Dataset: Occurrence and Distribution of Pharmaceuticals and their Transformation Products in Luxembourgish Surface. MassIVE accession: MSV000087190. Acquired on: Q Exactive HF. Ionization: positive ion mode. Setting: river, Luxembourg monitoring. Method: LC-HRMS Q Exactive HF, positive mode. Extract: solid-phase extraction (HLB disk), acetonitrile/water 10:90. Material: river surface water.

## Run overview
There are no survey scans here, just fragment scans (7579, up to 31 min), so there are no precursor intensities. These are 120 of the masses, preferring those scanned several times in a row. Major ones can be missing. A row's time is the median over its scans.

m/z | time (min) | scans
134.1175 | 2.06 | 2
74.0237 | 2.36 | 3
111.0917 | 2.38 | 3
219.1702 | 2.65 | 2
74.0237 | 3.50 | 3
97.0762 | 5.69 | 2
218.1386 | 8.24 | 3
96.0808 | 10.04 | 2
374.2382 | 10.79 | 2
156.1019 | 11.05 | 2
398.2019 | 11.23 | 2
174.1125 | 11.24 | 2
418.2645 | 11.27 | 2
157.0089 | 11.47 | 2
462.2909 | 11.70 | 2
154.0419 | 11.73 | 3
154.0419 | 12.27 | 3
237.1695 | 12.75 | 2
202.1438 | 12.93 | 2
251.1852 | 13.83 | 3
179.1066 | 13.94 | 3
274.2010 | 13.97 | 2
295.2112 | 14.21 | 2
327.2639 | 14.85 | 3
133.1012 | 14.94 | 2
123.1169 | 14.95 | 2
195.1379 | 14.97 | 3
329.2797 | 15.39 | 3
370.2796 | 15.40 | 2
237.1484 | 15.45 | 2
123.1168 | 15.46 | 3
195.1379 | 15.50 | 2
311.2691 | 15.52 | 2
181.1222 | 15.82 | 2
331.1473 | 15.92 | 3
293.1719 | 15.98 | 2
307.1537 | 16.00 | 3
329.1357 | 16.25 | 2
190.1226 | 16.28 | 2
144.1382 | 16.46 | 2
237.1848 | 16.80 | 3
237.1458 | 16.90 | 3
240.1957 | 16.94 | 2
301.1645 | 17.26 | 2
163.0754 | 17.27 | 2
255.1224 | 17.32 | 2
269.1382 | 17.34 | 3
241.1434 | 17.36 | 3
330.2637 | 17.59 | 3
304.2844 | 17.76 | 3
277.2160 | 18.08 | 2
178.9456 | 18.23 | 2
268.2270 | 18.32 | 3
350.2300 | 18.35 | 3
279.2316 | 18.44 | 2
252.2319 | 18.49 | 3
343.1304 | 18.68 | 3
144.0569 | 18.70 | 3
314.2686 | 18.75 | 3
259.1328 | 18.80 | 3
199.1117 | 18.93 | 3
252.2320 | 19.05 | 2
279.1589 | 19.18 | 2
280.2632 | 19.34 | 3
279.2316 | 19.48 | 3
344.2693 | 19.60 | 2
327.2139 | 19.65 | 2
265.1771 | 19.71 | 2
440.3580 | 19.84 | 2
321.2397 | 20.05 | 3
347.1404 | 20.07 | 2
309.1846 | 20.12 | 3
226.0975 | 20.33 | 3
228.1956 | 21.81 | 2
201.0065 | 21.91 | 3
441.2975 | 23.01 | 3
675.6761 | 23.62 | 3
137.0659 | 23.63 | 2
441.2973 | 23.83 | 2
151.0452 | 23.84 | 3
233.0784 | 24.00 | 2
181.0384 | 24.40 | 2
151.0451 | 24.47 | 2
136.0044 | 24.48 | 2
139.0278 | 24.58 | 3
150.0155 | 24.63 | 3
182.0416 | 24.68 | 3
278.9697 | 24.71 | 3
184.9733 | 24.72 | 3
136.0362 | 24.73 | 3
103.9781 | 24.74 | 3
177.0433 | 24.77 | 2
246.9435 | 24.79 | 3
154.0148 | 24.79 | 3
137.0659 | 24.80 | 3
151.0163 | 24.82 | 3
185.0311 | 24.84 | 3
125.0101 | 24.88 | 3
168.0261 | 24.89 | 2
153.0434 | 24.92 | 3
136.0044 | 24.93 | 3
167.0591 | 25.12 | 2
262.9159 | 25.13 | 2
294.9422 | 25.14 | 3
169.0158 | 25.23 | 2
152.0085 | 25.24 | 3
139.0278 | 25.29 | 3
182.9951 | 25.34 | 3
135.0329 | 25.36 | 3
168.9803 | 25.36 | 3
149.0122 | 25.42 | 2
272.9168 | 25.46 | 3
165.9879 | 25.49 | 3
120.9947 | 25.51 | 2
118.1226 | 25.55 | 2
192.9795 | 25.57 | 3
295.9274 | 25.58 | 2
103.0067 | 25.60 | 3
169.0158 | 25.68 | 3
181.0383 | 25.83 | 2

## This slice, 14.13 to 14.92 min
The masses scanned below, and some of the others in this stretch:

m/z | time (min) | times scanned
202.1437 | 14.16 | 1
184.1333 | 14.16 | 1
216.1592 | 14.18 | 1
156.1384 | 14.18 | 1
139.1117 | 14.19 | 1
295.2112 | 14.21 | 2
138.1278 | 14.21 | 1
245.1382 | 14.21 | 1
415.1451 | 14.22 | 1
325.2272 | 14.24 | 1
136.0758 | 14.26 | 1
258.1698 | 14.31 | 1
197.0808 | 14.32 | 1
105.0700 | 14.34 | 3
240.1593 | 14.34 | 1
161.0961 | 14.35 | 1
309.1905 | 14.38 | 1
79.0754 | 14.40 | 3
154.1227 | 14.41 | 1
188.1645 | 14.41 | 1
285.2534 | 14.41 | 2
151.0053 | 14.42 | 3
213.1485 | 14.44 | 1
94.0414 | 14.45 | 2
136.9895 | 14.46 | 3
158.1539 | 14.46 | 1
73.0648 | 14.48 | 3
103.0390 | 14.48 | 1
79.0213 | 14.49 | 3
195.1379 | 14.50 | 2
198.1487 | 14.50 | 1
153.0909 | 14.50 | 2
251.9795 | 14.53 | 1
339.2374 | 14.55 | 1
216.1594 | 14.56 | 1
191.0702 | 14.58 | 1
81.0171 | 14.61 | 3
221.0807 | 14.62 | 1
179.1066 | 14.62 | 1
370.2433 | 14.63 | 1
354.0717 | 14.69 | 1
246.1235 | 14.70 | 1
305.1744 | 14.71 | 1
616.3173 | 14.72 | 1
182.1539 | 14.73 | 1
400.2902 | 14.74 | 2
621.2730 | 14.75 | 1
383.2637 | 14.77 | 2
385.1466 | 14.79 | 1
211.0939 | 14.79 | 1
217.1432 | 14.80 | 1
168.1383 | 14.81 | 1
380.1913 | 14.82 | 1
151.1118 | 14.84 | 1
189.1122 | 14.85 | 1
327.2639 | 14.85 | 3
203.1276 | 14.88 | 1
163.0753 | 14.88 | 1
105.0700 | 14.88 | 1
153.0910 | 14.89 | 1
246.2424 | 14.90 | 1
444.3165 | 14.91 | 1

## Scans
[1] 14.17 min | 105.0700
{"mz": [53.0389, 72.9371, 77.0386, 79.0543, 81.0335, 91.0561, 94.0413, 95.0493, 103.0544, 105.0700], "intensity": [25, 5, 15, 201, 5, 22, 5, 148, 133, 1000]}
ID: The ion is C8H9+.

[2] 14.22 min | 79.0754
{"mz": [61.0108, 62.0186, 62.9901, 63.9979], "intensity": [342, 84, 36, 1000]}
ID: Best ion formula, uncertain: C3H11O2+. This ion alone may not settle the call.

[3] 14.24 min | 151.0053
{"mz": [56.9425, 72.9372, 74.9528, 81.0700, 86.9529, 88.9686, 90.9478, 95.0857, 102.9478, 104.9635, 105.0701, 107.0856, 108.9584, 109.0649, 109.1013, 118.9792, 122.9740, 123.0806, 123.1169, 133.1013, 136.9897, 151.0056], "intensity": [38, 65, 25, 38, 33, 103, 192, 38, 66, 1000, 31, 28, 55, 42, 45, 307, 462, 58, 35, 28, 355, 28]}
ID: Likely inorganic or metal-containing ion. Estimated probability 0.80.

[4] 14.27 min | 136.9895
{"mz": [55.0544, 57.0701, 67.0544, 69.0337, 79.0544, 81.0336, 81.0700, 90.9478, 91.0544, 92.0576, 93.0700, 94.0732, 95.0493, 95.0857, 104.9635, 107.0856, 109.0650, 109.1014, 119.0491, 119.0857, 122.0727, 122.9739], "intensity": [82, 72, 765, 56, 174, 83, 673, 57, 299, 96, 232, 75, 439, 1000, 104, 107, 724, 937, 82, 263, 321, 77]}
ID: Reads as iron adduct ion (FeC2H9O3+). A better scan would help confirm this. Estimated probability 0.95.

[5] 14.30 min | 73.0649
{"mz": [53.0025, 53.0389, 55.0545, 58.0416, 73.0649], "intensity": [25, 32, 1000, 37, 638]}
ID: C4H9O+; most likely C4H8O as [M+H]+. No structure assigned. Estimated probability 0.95.
Chance of each structure for C4H8O [M+H]+: Butanone, CCC(C)=O, p=47%; 2-methylpropanal, CC(C)C=O, p=11%; not listed, p=42%
Peak assignments: 55.0545: C4H7+; 73.0649: C4H9O+ precursor

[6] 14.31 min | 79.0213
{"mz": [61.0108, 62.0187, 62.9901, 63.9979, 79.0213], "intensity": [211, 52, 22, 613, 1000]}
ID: [M+H]+ of C2H6OS: Dimethyl sulfoxide, C[S+](C)[O-]. Estimated probability 0.90.
Chance of each structure for C2H6OS [M+H]+: Dimethyl sulfoxide, C[S+](C)[O-], p=90%; not listed, p=10%
Peak assignments: 61.0108: C2H5S+; 79.0213: C2H7OS+ precursor

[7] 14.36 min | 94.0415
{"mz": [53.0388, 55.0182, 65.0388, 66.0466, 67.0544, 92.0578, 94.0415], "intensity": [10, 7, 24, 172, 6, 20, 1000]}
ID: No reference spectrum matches. Formula: undetermined. Losses from the precursor: CO to 66.0466. Low-mass fragments fit 65.0388 C5H5+, 53.0388 C4H5+.

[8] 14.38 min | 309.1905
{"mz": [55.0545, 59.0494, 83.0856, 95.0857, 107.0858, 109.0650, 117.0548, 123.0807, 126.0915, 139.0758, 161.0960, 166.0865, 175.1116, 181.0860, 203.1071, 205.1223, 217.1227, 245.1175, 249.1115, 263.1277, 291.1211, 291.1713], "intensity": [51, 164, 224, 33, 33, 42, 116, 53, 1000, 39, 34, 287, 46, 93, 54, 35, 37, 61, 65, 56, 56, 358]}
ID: The ion is C14H29O7+. A better scan would help confirm this. Much of the strong signal is not assigned to this ion.

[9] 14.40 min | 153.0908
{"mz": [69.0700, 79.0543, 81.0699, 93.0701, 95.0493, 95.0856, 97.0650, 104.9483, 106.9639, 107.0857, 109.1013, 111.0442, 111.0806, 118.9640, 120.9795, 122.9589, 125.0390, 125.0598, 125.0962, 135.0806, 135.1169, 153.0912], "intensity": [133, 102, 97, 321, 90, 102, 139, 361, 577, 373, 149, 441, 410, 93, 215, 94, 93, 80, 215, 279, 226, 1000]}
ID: The ion is C9H13O2+. Estimated probability 0.96.
Peak assignments: 69.0700: C5H9+; 79.0543: C6H7+; 81.0699: C6H9+; 93.0701: C7H9+; 95.0493: C6H7O+; 95.0856: C7H11+; 97.0650: C6H9O+; 107.0857: C8H11+; 109.1013: C8H13+; 111.0442: C6H7O2+; 111.0806: C7H11O+; 125.0598: C7H9O2+; 125.0962: C8H13O+; 135.0806: C9H11O+; 153.0912: C9H13O2+ precursor

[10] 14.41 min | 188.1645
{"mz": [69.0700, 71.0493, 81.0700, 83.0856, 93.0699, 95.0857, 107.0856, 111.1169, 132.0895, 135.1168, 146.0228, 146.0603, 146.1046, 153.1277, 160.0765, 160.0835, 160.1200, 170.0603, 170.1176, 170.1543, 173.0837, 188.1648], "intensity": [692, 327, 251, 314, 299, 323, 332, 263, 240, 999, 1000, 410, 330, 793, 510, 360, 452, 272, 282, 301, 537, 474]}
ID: The ion is C10H22NO2+.

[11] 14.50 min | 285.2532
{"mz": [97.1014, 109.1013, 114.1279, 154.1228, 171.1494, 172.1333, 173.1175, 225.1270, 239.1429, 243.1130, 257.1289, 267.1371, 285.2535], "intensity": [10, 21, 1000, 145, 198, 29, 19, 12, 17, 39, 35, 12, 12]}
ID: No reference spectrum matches. Formula candidates: C16H33N2O2+, score 0.65. Top candidate: [M+H]+ of C16H32N2O2. Assuming C16H33N2O2+: peaks explained: 171.1494 C9H19N2O+, 154.1228 C9H16NO+, 114.1279 C7H16N+.

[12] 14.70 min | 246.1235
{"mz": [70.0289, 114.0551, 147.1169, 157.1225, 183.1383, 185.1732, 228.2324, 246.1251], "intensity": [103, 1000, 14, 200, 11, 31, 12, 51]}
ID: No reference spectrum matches. Formula candidates: C13H16N3O2+, score 0.70. Top candidate: [M+H]+ of C13H15N3O2. Assuming C13H16N3O2+: peaks explained: 114.0551 C5H8NO2+, 70.0289 C3H4NO+.

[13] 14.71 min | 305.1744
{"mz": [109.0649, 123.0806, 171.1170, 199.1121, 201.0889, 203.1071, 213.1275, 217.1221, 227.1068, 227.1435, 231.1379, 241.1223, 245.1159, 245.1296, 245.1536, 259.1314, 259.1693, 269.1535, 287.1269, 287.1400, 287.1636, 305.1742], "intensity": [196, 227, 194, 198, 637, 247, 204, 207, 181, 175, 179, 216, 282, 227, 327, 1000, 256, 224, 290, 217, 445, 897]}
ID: The ion is C18H25O4+. Estimated probability 1.00.
Peak assignments: 109.0649: C7H9O+; 123.0806: C8H11O+; 171.1170: C13H15+; 199.1121: C14H15O+; 203.1071: C13H15O2+; 213.1275: C15H17O+; 217.1221: C14H17O2+; 227.1068: C15H15O2+; 227.1435: C16H19O+; 231.1379: C15H19O2+; 241.1223: C16H17O2+; 245.1536: C16H21O2+; 259.1693: C17H23O2+; 269.1535: C18H21O2+; 287.1636: C18H23O3+; 305.1742: C18H25O4+ precursor

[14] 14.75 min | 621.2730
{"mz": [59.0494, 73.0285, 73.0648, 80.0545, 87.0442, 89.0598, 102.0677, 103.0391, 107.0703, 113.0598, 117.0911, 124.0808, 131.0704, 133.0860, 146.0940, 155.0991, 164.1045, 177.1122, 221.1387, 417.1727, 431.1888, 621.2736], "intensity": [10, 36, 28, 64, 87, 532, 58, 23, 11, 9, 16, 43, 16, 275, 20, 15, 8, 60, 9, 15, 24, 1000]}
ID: C26H46NaO15+; most likely C26H46O15 as [M+Na]+. No structure assigned. This ion alone may not settle the call. Estimated probability 0.84.
Peak assignments: 73.0285: C3H5O2+; 73.0648: C4H9O+; 87.0442: C4H7O2+; 89.0598: C4H9O2+; 103.0391: C4H7O3+; 133.0860: C6H13O3+; 177.1122: C8H17O4+; 431.1888: C18H32NaO10+; 621.2736: C26H46NaO15+ precursor

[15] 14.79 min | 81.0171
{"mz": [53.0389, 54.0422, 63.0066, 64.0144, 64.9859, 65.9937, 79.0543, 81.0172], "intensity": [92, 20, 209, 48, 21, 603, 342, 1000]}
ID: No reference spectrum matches. Formula: undetermined. Losses from the precursor: H2O to 63.0066.

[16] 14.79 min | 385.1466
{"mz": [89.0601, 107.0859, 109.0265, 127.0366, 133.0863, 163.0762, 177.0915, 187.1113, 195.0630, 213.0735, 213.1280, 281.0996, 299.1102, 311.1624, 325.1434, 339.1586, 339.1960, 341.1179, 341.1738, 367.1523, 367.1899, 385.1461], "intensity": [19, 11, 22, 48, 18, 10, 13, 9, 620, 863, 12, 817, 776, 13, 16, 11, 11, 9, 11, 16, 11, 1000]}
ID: [M+Na]+ of C16H26O9, probably CC(O)CC(=O)OC(C)CC(=O)OC(C)CC(=O)OC(C)CC(=O)O. Estimated probability 0.78.
Chance of each structure for C16H26O9 [M+Na]+: CC(O)CC(=O)OC(C)CC(=O)OC(C)CC(=O)OC(C)CC(=O)O, p=78%; not listed, p=22%
Peak assignments: 127.0366: C4H8NaO3+; 195.0630: C8H12NaO4+; 213.0735: C8H14NaO5+; 281.0996: C12H18NaO6+; 299.1102: C12H20NaO7+; 385.1461: C16H26NaO9+ precursor

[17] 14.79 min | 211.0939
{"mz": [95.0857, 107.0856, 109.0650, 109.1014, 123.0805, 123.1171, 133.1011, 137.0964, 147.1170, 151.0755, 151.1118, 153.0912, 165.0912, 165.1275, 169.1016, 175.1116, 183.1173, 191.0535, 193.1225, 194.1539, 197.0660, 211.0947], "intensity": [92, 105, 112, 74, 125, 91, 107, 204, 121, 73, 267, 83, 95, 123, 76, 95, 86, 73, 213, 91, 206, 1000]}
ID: Best ion formula, uncertain: C9H16NaO4+.

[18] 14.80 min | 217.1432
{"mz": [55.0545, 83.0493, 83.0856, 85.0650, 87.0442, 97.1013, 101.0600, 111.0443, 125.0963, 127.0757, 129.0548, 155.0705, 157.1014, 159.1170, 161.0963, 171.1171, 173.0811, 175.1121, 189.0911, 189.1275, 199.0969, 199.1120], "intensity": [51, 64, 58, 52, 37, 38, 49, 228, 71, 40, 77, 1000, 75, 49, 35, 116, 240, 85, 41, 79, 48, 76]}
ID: C11H21O4+; most likely C11H20O4 as [M+H]+. No structure assigned. Estimated probability 0.82.
Peak assignments: 55.0545: C4H7+; 83.0493: C5H7O+; 83.0856: C6H11+; 85.0650: C5H9O+; 101.0600: C5H9O2+; 111.0443: C6H7O2+; 125.0963: C8H13O+; 127.0757: C7H11O2+; 129.0548: C6H9O3+; 155.0705: C8H11O3+; 173.0811: C8H13O4+

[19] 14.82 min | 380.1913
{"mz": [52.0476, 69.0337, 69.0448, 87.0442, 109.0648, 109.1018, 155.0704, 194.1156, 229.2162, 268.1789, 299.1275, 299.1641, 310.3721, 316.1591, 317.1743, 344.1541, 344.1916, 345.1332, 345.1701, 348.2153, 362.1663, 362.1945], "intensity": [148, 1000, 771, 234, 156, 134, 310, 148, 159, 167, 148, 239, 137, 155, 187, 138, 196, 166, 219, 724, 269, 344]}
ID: Appears at about the same time as scan 16, and together they fit one molecule, C16H26O9, as [M+Na]+ there and [M+NH4]+ here. So this ion is probably C16H30NO9+.

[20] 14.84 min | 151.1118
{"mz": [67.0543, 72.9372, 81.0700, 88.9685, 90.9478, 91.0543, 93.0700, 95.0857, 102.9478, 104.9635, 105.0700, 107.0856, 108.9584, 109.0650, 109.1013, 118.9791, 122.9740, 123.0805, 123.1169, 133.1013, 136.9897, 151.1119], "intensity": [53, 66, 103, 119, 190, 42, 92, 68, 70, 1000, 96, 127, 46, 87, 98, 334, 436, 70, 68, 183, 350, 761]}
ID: Best ion formula, uncertain: C10H15O+. Much of the strong signal is not assigned to this ion.

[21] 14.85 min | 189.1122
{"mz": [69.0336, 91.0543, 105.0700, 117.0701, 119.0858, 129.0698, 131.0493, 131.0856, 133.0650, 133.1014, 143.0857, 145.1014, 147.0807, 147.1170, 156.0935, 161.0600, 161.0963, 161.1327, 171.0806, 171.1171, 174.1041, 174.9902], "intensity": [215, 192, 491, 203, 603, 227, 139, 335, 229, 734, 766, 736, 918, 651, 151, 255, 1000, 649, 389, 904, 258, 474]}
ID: C9H17O4+; most likely C9H16O4 as [M+H]+. No structure assigned.

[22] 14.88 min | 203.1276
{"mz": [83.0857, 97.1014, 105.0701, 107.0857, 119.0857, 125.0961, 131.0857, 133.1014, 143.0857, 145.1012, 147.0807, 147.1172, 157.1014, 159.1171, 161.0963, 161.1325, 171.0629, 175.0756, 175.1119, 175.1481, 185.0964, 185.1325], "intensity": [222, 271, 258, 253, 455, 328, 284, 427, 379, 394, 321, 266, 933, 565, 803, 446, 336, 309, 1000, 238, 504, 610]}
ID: The ion is C10H19O4+. A better scan would help confirm this.

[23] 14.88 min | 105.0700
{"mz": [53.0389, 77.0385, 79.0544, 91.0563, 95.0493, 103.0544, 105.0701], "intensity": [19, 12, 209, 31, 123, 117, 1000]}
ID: The ion is C8H9+.

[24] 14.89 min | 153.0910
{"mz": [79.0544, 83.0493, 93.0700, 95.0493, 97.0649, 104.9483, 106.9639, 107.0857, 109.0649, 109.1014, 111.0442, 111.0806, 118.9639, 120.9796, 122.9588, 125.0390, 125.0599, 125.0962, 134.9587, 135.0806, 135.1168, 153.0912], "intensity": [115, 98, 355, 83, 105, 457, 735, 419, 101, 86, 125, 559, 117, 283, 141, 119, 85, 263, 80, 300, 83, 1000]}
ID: The ion is C9H13O2+. Estimated probability 0.96.
Peak assignments: 79.0544: C6H7+; 83.0493: C5H7O+; 93.0700: C7H9+; 95.0493: C6H7O+; 97.0649: C6H9O+; 107.0857: C8H11+; 109.0649: C7H9O+; 109.1014: C8H13+; 111.0442: C6H7O2+; 111.0806: C7H11O+; 125.0599: C7H9O2+; 125.0962: C8H13O+; 135.0806: C9H11O+; 153.0912: C9H13O2+ precursor

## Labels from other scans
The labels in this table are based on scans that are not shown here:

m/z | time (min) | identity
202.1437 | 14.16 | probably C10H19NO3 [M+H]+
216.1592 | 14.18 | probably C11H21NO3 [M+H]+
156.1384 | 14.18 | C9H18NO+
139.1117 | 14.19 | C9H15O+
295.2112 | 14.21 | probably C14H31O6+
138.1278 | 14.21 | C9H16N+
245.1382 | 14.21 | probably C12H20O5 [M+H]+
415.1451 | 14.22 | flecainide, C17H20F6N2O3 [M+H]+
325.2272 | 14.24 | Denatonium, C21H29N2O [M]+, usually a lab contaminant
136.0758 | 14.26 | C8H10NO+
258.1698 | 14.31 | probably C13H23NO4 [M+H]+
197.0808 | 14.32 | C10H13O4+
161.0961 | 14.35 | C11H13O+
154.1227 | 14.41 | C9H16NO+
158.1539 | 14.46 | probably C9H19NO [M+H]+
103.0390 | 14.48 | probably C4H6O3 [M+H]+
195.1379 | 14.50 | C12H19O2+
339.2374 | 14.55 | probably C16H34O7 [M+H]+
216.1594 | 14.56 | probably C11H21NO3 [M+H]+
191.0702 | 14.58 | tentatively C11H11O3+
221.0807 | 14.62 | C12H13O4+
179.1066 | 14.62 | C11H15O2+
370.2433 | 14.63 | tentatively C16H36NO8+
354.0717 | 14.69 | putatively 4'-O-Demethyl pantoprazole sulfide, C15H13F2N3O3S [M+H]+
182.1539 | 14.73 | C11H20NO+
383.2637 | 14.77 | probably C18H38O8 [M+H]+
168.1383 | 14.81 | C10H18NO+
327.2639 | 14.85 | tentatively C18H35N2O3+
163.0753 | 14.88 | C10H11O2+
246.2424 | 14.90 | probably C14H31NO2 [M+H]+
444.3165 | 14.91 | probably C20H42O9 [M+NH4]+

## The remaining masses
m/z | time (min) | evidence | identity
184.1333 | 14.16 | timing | probably [M+H-H2O]+ of the molecule that gives 202.1437 (C10H19NO3)
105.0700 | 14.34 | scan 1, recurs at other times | probably C8H9+ (perhaps background, or a peak's tail)
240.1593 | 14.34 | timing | probably [M+H-H2O]+ of the molecule that gives 258.1698 (C13H23NO4)
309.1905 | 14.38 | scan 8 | probably C14H29O7+ (the spectrum may be mixed)
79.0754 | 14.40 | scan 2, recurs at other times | tentatively C3H11O2+ (perhaps background, or a peak's tail)
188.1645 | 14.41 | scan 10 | probably C10H22NO2+
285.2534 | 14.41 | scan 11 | unknown
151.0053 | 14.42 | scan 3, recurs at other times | probably an inorganic or metal-containing ion (perhaps background, or a peak's tail)
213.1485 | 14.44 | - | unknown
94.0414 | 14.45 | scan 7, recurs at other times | unknown (perhaps background, or a peak's tail)
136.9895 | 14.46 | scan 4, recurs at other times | probably an iron adduct ion (perhaps background, or a peak's tail)
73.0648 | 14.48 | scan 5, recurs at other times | probably C4H8O [M+H]+ (perhaps background, or a peak's tail)
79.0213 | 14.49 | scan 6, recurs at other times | Dimethyl sulfoxide, C2H6OS [M+H]+, usually a lab contaminant (perhaps background, or a peak's tail)
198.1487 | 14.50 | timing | probably [M+H-H2O]+ of the molecule that gives 216.1594 (C11H21NO3)
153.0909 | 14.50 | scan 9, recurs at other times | C9H13O2+ (perhaps background, or a peak's tail)
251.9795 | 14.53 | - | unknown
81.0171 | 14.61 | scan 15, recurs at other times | unknown (perhaps background, or a peak's tail)
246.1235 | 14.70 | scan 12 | unknown
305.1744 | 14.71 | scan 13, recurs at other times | C18H25O4+ (perhaps background, or a peak's tail)
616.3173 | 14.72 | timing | probably [M+NH4]+ of the molecule that gives 621.2730 (C26H46O15)
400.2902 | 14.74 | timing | probably [M+NH4]+ of the molecule that gives 383.2637 (C18H38O8)
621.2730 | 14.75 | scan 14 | probably C26H46O15 [M+Na]+
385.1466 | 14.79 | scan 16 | likely CC(O)CC(=O)OC(C)CC(=O)OC(C)CC(=O)OC(C)CC(=O)O, C16H26O9 [M+Na]+
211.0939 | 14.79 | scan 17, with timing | probably [M+Na]+ of the molecule that gives 189.1122 (C9H16O4)
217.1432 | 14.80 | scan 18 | probably C11H20O4 [M+H]+
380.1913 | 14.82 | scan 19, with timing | probably [M+NH4]+ of the molecule that gives 385.1466 (C16H26O9)
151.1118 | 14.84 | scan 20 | tentatively C10H15O+ (the spectrum may be mixed)
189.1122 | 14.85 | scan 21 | probably C9H16O4 [M+H]+
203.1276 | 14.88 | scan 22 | probably C10H19O4+
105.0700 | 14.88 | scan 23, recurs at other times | probably C8H9+ (perhaps background, or a peak's tail)
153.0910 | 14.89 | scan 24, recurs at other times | C9H13O2+ (perhaps background, or a peak's tail)

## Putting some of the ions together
- At 14.16 min, 2 masses probably come from one molecule, C10H19NO3: 202.1437 [M+H]+ and 184.1333 [M+H-H2O]+.
- At 14.31 min, 2 masses probably come from one molecule, C13H23NO4: 258.1698 [M+H]+ and 240.1593 [M+H-H2O]+.
- At 14.56 min, 2 masses probably come from one molecule, C11H21NO3: 216.1594 [M+H]+ and 198.1487 [M+H-H2O]+.
- At 14.75 min, 2 masses probably come from one molecule, C26H46O15: 621.2730 [M+Na]+ and 616.3173 [M+NH4]+.
- At 14.77 min, 2 masses probably come from one molecule, C18H38O8: 383.2637 [M+H]+ and 400.2902 [M+NH4]+.
- At 14.79 min, 2 masses probably come from one molecule, likely CC(O)CC(=O)OC(C)CC(=O)OC(C)CC(=O)OC(C)CC(=O)O (C16H26O9): 385.1466 [M+Na]+ and 380.1913 [M+NH4]+.
- At 14.85 min, 2 masses probably come from one molecule, C9H16O4: 189.1122 [M+H]+ and 211.0939 [M+Na]+.